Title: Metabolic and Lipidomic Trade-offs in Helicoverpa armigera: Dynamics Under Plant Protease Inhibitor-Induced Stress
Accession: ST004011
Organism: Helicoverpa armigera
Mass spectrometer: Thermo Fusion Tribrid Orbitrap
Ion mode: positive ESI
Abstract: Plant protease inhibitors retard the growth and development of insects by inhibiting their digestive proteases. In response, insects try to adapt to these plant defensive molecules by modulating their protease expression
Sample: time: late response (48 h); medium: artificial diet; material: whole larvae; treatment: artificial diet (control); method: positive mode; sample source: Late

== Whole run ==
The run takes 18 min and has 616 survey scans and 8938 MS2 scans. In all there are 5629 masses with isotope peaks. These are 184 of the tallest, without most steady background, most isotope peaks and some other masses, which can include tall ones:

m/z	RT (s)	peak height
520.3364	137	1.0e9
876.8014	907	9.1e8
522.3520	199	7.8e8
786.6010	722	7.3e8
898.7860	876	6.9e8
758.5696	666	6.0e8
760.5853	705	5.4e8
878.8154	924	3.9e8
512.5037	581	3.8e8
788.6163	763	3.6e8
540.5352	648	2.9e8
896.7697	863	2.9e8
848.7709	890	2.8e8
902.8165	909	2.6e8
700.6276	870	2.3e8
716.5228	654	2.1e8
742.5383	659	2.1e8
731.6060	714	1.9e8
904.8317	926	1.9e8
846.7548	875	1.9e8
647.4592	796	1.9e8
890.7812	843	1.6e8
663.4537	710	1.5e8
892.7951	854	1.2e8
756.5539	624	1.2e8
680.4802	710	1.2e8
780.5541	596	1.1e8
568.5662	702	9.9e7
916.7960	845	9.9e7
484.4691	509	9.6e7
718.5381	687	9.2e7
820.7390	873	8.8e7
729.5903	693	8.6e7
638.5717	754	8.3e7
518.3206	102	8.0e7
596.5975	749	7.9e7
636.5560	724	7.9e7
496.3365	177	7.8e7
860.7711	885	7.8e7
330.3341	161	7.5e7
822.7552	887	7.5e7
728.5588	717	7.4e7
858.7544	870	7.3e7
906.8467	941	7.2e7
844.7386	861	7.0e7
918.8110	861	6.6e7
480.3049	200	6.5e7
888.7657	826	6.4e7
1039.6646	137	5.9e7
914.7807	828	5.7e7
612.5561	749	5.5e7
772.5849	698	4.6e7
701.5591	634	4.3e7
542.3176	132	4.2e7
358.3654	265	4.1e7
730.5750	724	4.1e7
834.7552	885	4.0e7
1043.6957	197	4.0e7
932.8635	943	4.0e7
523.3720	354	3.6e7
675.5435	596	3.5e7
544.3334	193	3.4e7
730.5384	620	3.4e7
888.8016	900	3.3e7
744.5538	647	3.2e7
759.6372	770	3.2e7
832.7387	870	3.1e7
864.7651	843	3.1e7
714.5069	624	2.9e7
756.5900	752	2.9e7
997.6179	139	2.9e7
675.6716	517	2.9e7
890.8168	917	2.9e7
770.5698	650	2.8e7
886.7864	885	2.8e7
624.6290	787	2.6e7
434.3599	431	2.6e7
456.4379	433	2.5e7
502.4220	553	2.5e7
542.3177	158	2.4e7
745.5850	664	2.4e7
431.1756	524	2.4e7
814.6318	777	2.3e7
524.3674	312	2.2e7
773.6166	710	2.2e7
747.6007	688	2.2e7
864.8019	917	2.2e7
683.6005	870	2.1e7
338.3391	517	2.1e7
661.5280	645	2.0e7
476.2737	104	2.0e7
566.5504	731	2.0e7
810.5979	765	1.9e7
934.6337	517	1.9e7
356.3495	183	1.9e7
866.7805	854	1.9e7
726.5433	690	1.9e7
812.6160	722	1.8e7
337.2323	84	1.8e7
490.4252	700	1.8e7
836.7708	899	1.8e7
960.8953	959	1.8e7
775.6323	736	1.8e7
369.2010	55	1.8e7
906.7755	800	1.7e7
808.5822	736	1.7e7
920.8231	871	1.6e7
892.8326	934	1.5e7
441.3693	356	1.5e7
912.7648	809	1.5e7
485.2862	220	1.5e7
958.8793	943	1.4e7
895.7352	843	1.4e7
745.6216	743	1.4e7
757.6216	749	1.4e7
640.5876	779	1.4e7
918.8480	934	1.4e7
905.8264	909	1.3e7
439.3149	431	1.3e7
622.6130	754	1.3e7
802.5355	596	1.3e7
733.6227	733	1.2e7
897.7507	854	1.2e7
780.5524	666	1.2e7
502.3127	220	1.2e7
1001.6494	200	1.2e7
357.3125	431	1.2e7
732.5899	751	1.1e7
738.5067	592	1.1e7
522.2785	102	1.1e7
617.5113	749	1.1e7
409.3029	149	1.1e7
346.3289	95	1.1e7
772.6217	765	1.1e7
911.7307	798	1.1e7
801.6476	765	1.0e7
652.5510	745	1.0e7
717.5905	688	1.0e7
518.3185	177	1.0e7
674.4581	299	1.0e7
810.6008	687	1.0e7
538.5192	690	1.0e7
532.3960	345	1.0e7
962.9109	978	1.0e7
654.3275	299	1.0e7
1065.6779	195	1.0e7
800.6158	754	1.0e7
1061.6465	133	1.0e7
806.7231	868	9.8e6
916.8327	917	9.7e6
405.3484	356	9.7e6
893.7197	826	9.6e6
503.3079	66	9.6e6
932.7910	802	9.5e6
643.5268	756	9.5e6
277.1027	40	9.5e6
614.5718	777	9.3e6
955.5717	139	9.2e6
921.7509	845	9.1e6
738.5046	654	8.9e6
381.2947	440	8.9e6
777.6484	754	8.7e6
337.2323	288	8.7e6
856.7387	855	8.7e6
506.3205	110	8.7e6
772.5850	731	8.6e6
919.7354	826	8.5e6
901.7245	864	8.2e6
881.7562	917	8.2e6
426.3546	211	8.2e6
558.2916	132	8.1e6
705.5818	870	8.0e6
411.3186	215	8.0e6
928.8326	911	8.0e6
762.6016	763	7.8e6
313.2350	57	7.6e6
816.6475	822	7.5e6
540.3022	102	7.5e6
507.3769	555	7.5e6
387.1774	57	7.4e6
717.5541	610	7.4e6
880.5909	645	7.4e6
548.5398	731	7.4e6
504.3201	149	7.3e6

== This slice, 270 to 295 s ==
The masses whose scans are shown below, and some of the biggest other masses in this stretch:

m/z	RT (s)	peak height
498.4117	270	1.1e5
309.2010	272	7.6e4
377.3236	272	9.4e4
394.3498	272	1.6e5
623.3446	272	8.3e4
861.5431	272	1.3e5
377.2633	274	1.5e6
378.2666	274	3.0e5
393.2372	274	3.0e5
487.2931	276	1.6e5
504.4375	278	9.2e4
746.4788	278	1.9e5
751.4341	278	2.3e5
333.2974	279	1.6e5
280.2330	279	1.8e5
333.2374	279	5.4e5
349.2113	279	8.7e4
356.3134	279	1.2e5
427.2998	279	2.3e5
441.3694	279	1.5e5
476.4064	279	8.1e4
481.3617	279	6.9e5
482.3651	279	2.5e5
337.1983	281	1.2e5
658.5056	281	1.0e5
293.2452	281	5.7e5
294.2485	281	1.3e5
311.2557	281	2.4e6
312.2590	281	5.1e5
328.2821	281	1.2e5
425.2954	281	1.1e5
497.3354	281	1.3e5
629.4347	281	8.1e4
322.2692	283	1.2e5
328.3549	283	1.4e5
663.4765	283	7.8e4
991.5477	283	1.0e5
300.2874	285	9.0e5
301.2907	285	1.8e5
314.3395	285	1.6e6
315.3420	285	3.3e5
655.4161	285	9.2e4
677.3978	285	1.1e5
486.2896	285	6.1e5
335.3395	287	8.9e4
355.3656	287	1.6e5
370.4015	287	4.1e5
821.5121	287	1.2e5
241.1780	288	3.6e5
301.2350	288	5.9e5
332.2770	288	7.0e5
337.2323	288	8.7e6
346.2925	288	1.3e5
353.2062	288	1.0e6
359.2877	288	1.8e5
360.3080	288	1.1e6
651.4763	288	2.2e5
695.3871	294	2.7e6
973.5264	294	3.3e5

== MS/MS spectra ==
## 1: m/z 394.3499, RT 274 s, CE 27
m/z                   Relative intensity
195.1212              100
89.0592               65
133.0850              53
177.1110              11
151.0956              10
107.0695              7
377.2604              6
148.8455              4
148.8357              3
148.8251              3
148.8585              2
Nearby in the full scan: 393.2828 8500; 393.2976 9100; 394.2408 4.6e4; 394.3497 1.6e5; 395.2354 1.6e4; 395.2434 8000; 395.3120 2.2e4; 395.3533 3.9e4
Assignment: Likely formula C21H44O5 ([M+NH4]+, ion C21H48NO5+). Likely class: Organooxygen compounds.
Structure candidates for C21H44O5 [M+NH4]+, most likely first:
- 2-[2-[2-(2-tridecoxyethoxy)ethoxy]ethoxy]ethanol, CCCCCCCCCCCCCOCCOCCOCCOCCO: 13%
- 2-[2-[2-(2-tridecan-7-yloxyethoxy)ethoxy]ethoxy]ethanol, CCCCCCC(CCCCCC)OCCOCCOCCOCCO: 6%
- CCCCCCCCCCCC(C)OCCOCCOCCOCCO (in silico): 4%
- something else: 77%
Peak assignments:
- 195.1212 C8H19O5+
- 151.0956 C6H15O4+
- 107.0695 C4H11O3+

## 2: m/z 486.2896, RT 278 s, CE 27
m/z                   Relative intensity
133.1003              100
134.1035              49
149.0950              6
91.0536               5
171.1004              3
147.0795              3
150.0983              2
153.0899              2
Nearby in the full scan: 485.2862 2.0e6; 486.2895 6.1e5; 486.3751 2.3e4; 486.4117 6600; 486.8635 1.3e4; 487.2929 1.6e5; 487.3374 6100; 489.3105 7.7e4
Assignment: Tentatively CCCc1ccc(C2OC(C(O)CO)C3OC(c4ccc(CCC)cc4)OC(CCC)C3O2)cc1 (C29H40O6, [M+H]+). Likely class: Benzene and substituted derivatives. The selected precursor is its M+1 isotope peak.

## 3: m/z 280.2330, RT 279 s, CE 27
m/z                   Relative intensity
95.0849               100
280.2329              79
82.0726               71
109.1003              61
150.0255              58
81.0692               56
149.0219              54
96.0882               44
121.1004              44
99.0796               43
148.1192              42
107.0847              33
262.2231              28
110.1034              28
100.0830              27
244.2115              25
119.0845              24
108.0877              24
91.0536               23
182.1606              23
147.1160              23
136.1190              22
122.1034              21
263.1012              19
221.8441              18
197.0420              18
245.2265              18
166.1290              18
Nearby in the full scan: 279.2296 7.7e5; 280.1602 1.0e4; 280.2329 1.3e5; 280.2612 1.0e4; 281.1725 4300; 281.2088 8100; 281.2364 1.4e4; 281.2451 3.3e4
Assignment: Ion formula C18H31O2+; adduct and structure open. The selected precursor is its M+1 isotope peak.

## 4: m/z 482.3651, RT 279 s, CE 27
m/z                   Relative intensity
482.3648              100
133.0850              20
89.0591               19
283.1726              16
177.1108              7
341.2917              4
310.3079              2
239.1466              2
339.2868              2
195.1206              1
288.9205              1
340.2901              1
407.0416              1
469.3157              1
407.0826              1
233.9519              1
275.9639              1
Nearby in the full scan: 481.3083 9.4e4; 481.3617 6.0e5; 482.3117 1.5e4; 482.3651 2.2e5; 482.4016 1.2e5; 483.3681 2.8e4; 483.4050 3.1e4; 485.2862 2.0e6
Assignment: Likely formula C24H48O8 ([M+NH4]+, ion C24H52NO8+).
Peak assignments:
- 482.3648 C24H52NO8+ (precursor)
- 339.2868 C21H39O3+
- 283.1726 C12H27O7+
- 239.1466 C10H23O6+
- 195.1206 C8H19O5+
- 177.1108 C8H17O4+
- 133.0850 C6H13O3+
- 89.0591 C4H9O2+

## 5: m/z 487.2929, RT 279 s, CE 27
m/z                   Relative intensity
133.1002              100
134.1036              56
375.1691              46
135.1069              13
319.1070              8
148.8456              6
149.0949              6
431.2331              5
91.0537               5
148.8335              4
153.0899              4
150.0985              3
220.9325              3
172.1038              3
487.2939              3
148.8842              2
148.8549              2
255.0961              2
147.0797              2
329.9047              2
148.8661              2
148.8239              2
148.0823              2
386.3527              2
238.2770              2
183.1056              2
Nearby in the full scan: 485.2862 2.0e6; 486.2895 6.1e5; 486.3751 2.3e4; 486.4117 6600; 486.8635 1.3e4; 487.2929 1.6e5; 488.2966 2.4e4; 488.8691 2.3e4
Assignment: Ion formula probably C29H41O6+. The selected precursor is its M+2 isotope peak.

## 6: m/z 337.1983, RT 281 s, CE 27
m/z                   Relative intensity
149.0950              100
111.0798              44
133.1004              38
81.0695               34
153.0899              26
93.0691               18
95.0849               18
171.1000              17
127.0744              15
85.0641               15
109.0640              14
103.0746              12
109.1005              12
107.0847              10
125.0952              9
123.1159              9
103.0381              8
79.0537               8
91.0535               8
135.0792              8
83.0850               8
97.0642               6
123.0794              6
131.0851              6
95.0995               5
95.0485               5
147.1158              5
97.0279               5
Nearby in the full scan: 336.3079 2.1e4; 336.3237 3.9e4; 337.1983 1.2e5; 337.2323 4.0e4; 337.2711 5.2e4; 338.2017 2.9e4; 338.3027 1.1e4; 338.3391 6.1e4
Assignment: Likely formula C19H28O5 ([M+H]+, ion C19H29O5+).
Peak assignments:
- 171.1000 C9H15O3+
- 153.0899 C9H13O2+
- 149.0950 C10H13O+
- 147.1158 C11H15+
- 135.0792 C9H11O+
- 133.1004 C10H13+
- 131.0851 C10H11+
- 127.0744 C7H11O2+
- 125.0952 C8H13O+
- 123.1159 C9H15+
- 123.0794 C8H11O+
- 111.0798 C7H11O+
- 109.1005 C8H13+
- 109.0640 C7H9O+
- 107.0847 C8H11+
- 103.0746 C5H11O2+
- 103.0381 C4H7O3+
- 97.0642 C6H9O+
- 97.0279 C5H5O2+
- 95.0849 C7H11+
- 95.0485 C6H7O+
- 93.0691 C7H9+
- 91.0535 C7H7+
- 85.0641 C5H9O+
- 83.0850 C6H11+
- 81.0695 C6H9+
- 79.0537 C6H7+

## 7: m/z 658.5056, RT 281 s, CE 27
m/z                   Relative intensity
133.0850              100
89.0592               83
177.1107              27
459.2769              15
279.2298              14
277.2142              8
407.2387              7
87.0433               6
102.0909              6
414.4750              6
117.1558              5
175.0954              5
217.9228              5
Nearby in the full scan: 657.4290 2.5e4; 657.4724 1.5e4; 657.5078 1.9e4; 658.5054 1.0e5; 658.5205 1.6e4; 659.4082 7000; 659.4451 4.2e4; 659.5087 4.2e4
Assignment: Likely formula C33H68O11 ([M+NH4]+, ion C33H72NO11+). Likely class: Organooxygen compounds.
Structure candidates for C33H68O11 [M+NH4]+, most likely first:
- C13-Alcohol-10-ethoxylate, CCCCCCCCCCCCCOCCOCCOCCOCCOCCOCCOCCOCCOCCOCCO: 23%
- CCCCCCCCCCCC(C)OCCOCCOCCOCCOCCOCCOCCOCCOCCOCCO: 20%
- CC(C)CCCCCCCCCCOCCOCCOCCOCCOCCOCCOCCOCCOCCOCCO: 5%
- something else: 52%
Peak assignments:
- 459.2769 C20H43O11+
- 279.2298 C18H31O2+
- 277.2142 C18H29O2+
- 177.1107 C8H17O4+
- 175.0954 C8H15O4+
- 133.0850 C6H13O3+
- 89.0592 C4H9O2+
- 87.0433 C4H7O2+

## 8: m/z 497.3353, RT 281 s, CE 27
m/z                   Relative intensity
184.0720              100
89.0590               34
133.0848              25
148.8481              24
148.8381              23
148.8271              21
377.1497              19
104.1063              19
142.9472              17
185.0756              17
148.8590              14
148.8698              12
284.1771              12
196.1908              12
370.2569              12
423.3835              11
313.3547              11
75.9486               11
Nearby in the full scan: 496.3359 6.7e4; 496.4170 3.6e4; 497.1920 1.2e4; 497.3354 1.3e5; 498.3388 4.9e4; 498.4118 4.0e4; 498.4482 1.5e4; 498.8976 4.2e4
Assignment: A weak lead: LPE 18:1, C23H46NO7P, [M+NH4]+. Another ion of the same compound would help confirm this.
Peak assignments:
- 313.3547 C20H45N2+
- 184.0720 C5H15NO4P+
- 133.0848 C6H13O3+
- 104.1063 C5H14NO+
- 89.0590 C4H9O2+

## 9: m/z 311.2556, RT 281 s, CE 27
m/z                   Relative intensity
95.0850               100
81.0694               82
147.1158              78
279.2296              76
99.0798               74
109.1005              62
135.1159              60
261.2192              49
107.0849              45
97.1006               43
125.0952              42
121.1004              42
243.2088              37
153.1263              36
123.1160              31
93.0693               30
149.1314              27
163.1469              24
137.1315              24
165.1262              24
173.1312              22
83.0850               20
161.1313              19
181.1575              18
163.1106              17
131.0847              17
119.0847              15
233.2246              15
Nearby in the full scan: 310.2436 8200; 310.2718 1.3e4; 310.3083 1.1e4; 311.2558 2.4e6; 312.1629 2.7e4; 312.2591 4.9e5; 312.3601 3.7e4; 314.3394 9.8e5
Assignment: Ion formula C19H35O3+; adduct and structure open.
Peak assignments:
- 279.2296 C18H31O2+
- 261.2192 C18H29O+
- 243.2088 C18H27+
- 233.2246 C17H29+
- 181.1575 C12H21O+
- 165.1262 C11H17O+
- 163.1469 C12H19+
- 163.1106 C11H15O+
- 161.1313 C12H17+
- 153.1263 C10H17O+
- 149.1314 C11H17+
- 147.1158 C11H15+
- 137.1315 C10H17+
- 135.1159 C10H15+
- 131.0847 C10H11+
- 125.0952 C8H13O+
- 123.1160 C9H15+
- 121.1004 C9H13+
- 119.0847 C9H11+
- 109.1005 C8H13+
- 107.0849 C8H11+
- 99.0798 C6H11O+
- 97.1006 C7H13+
- 95.0850 C7H11+
- 93.0693 C7H9+
- 83.0850 C6H11+
- 81.0694 C6H9+

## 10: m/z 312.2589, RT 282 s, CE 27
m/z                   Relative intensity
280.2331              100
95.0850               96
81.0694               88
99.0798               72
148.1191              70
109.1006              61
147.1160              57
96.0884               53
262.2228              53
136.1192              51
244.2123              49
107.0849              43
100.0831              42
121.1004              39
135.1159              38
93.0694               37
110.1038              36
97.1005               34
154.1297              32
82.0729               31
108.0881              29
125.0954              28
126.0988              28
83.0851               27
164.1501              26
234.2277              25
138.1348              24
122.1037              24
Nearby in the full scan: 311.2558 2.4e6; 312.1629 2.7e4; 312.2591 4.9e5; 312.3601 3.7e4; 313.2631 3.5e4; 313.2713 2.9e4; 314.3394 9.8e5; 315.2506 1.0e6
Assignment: Ion formula probably C19H35O3+. The selected precursor is its M+1 isotope peak.

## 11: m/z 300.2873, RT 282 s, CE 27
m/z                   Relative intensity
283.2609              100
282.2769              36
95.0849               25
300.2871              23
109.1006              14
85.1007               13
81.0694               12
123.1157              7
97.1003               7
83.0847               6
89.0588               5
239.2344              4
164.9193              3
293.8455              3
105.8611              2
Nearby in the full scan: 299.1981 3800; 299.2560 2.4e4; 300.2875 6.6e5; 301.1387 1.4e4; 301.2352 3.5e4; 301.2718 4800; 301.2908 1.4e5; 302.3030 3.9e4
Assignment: Likely Palmitoylethanolamide, CCCCCCCCCCCCCCCC(=O)NCCO or a close isomer (C18H37NO2, [M+H]+). Likely class: Organonitrogen compounds.
Peak assignments:
- 300.2871 C18H38NO2+ (precursor)
- 283.2609 C18H35O2+
- 282.2769 C18H36NO+
- 123.1157 C9H15+
- 109.1006 C8H13+
- 97.1003 C7H13+
- 95.0849 C7H11+
- 85.1007 C6H13+
- 83.0847 C6H11+
- 81.0694 C6H9+

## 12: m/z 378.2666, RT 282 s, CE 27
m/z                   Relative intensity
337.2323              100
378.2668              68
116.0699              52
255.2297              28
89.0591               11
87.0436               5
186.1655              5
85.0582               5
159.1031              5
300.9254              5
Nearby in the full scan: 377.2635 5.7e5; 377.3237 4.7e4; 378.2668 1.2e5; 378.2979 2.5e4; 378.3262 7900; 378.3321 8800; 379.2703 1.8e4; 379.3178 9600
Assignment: Small ions: 116.0699 C5H10NO2+, 89.0591 C4H9O2+, 87.0436 C4H7O2+. Tentative formulas, best first: C22H36NO4+ 0.23.

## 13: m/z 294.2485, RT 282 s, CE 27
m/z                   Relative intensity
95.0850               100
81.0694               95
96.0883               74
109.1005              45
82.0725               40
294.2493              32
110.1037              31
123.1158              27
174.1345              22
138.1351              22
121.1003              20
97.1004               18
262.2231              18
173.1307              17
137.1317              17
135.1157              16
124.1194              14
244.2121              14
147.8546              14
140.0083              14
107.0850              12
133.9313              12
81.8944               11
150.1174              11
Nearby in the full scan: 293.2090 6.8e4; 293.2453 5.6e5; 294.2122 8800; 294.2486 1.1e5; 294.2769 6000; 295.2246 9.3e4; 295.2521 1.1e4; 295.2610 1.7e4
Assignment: Likely formula C19H32O2 ([M+H]+, ion C19H33O2+). The selected precursor is its M+1 isotope peak.

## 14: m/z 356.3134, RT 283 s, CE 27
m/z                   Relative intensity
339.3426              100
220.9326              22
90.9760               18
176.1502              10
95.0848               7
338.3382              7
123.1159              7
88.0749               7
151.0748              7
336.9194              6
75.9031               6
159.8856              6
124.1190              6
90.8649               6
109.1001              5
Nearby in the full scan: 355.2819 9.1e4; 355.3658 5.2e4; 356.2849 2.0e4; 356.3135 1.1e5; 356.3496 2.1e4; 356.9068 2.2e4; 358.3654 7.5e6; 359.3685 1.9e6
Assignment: Small ions: 123.1159 C9H15+, 95.0848 C7H11+, 88.0749 C4H10NO+.

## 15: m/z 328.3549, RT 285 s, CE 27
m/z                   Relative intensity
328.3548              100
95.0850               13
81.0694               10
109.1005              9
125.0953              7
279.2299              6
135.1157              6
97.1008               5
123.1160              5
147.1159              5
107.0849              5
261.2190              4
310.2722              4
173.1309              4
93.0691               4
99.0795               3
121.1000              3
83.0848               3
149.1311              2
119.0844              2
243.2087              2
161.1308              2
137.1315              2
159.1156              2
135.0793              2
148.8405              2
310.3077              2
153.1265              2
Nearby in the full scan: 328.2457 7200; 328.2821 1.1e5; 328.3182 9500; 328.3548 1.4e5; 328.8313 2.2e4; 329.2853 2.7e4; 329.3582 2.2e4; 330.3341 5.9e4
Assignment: Small ions: 123.1160 C9H15+, 109.1005 C8H13+, 107.0849 C8H11+, 97.1008 C7H13+, 95.0850 C7H11+, 93.0691 C7H9+, 83.0848 C6H11+, 81.0694 C6H9+. Tentative formulas, best first: C21H46NO+ 0.31. The spectrum may be mixed.

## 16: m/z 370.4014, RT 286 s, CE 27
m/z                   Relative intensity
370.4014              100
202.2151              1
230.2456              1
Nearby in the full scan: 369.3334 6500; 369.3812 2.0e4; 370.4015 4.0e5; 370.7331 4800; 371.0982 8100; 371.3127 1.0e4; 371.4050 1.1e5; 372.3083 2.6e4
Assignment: Ion formula C24H52NO+; adduct and structure open.
Peak assignments:
- 370.4014 C24H52NO+ (precursor)
- 230.2456 C14H32NO+
- 202.2151 C12H28NO+

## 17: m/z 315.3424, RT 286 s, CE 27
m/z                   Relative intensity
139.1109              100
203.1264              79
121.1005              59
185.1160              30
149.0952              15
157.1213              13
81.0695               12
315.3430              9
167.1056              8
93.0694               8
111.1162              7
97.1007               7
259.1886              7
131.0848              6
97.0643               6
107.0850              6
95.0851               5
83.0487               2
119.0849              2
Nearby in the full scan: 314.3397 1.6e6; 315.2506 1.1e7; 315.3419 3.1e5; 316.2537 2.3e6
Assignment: Small ions: 111.1162 C8H15+, 107.0850 C8H11+, 97.1007 C7H13+, 95.0851 C7H11+, 93.0694 C7H9+, 81.0695 C6H9+. The spectrum may be mixed.

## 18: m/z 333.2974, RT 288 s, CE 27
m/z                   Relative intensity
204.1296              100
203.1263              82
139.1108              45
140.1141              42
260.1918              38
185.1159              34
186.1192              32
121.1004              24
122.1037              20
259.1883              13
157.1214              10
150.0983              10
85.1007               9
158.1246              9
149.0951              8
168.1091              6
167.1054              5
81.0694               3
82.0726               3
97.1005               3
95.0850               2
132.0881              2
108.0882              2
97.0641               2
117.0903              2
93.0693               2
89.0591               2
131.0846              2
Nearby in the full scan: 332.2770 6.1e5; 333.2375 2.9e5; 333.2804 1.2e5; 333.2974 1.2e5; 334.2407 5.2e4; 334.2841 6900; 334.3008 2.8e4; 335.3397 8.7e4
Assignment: Ion formula C19H41O4+; adduct and structure open. This scan alone may not settle the call. Much of the strong signal is not assigned to this ion. The spectrum may be mixed.

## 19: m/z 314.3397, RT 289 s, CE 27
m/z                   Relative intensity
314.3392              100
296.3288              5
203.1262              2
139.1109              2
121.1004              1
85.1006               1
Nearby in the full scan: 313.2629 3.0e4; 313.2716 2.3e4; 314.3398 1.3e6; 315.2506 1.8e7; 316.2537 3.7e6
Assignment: Ion formula probably C20H44NO+.
Peak assignments:
- 314.3392 C20H44NO+ (precursor)
- 296.3288 C20H42N+
- 85.1006 C6H13+

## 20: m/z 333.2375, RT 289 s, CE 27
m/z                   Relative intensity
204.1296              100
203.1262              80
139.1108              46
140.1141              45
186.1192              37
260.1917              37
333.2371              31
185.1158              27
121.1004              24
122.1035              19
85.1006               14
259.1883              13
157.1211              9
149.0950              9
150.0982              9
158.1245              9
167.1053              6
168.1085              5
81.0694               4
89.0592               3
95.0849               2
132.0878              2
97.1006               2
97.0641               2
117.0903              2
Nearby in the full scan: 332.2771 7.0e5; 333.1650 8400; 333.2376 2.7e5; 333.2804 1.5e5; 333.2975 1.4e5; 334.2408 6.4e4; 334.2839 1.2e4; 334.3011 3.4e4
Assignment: Elutes with scan 9, and the two masses fit one molecule, C19H34O3, as [M+H]+ there and [M+Na]+ here. So this ion is probably C19H34NaO3+.

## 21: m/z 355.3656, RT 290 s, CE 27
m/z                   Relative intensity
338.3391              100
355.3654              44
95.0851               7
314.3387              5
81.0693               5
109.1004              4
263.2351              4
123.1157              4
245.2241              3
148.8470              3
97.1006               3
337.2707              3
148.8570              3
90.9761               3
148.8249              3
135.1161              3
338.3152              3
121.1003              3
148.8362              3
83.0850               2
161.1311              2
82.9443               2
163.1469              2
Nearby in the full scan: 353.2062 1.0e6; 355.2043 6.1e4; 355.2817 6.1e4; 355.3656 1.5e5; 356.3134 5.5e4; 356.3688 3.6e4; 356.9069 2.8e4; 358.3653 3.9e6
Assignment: Likely formula C22H46N2O ([M+H]+, ion C22H47N2O+).
Peak assignments:
- 355.3654 C22H47N2O+ (precursor)
- 338.3391 C22H44NO+
- 314.3387 C20H44NO+
- 109.1004 C8H13+
- 95.0851 C7H11+
- 81.0693 C6H9+

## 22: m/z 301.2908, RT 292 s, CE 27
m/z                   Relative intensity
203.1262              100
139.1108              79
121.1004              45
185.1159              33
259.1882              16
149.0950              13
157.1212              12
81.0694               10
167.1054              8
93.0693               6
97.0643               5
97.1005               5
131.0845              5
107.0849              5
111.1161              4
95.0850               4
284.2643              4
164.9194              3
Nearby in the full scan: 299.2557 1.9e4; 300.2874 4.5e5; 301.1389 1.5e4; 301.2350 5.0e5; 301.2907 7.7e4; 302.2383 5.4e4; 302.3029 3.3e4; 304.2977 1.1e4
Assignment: Small ions: 121.1004 C9H13+, 93.0693 C7H9+, 81.0694 C6H9+. The spectrum may be mixed.

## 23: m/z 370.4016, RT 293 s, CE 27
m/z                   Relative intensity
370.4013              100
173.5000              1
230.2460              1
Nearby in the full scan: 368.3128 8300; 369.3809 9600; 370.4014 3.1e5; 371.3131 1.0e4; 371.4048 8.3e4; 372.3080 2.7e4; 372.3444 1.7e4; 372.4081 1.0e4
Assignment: Ion formula probably C24H52NO+. This scan alone may not settle the call.

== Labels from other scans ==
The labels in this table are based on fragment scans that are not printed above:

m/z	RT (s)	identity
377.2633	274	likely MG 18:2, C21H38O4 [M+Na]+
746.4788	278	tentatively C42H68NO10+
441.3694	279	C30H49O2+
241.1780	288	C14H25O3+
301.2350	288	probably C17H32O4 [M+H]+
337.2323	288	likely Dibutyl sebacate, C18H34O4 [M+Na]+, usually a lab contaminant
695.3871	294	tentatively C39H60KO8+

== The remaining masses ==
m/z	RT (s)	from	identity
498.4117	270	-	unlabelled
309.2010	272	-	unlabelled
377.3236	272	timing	probably [M+H]+ of the molecule that gives 394.3498 (C21H44O5)
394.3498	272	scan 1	probably C21H44O5 [M+NH4]+
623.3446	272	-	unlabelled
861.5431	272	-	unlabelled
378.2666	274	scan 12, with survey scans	probably an isotope peak of 377.2633
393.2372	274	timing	probably [M+K]+ of the molecule that gives 377.2633 (likely MG 18:2)
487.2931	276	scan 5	perhaps an isotope peak of C29H41O6+
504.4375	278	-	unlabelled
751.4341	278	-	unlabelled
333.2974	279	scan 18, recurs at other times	probably C19H41O4+ (the spectrum may be mixed) (perhaps background, or a peak's tail)
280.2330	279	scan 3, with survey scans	probably an isotope peak of 279.2297
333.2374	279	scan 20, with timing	probably [M+Na]+ of the molecule that gives 311.2557 (C19H34O3)
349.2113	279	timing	probably [M+K]+ of the molecule that gives 311.2557 (C19H34O3)
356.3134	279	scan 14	unlabelled
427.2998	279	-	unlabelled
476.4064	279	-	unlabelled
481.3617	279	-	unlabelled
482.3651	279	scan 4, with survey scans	probably an isotope peak of 481.3617, and not the ion that its scan alone suggests
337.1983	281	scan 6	probably C19H28O5 [M+H]+
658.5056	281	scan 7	probably C33H68O11 [M+NH4]+
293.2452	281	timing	probably [M+H-H2O]+ of the molecule that gives 311.2557 (C19H34O3)
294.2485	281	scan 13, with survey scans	probably an isotope peak of 293.2452
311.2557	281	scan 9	C19H35O3+, which with 333.2374, 328.2821, 349.2113 and 293.2452 fits [M+H]+ of C19H34O3
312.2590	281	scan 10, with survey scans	probably an isotope peak of 311.2557
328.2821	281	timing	probably [M+NH4]+ of the molecule that gives 311.2557 (C19H34O3)
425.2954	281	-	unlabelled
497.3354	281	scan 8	tentatively LPE 18:1, C23H46NO7P [M+NH4]+
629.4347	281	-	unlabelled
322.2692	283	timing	probably [M+Na]+ of the molecule that gives 300.2874 (likely Palmitoylethanolamide or an isomer)
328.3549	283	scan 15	unlabelled
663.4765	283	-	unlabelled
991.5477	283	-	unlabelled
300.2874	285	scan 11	likely Palmitoylethanolamide or an isomer, C18H37NO2 [M+H]+
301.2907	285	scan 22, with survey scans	probably an isotope peak of 300.2874
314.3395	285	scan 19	tentatively C20H44NO+
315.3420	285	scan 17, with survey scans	probably an isotope peak of 314.3395
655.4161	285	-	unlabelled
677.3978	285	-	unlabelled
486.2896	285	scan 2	perhaps an isotope peak of C29H41O6+
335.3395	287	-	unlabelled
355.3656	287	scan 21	probably C22H46N2O [M+H]+
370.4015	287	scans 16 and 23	C24H52NO+
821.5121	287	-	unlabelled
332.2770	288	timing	probably [M+NH4]+ of the molecule that gives 337.2323 (likely Dibutyl sebacate), usually a lab contaminant
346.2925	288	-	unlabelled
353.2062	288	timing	probably [M+K]+ of the molecule that gives 337.2323 (likely Dibutyl sebacate), usually a lab contaminant
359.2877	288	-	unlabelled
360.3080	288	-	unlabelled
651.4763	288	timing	probably [2M+Na]+ of the molecule that gives 337.2323 (likely Dibutyl sebacate), usually a lab contaminant
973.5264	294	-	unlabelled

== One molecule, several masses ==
- At 272 s, 2 masses probably come from one molecule, C21H44O5: 394.3498 [M+NH4]+ and 377.3236 [M+H]+.
- At 274 s, 2 masses probably come from one molecule, likely MG 18:2 (C21H38O4): 377.2633 [M+Na]+ and 393.2372 [M+K]+.
- At 281 s, 5 masses probably come from one molecule, C19H34O3: 311.2557 [M+H]+, 333.2374 [M+Na]+, 328.2821 [M+NH4]+, 349.2113 [M+K]+ and 293.2452 [M+H-H2O]+.
- At 285 s, 2 masses probably come from one molecule, likely Palmitoylethanolamide or an isomer (C18H37NO2): 300.2874 [M+H]+ and 322.2692 [M+Na]+.
- At 288 s, 4 masses probably come from one molecule, likely Dibutyl sebacate (C18H34O4), usually a lab contaminant: 337.2323 [M+Na]+, 332.2770 [M+NH4]+, 353.2062 [M+K]+ and 651.4763 [2M+Na]+.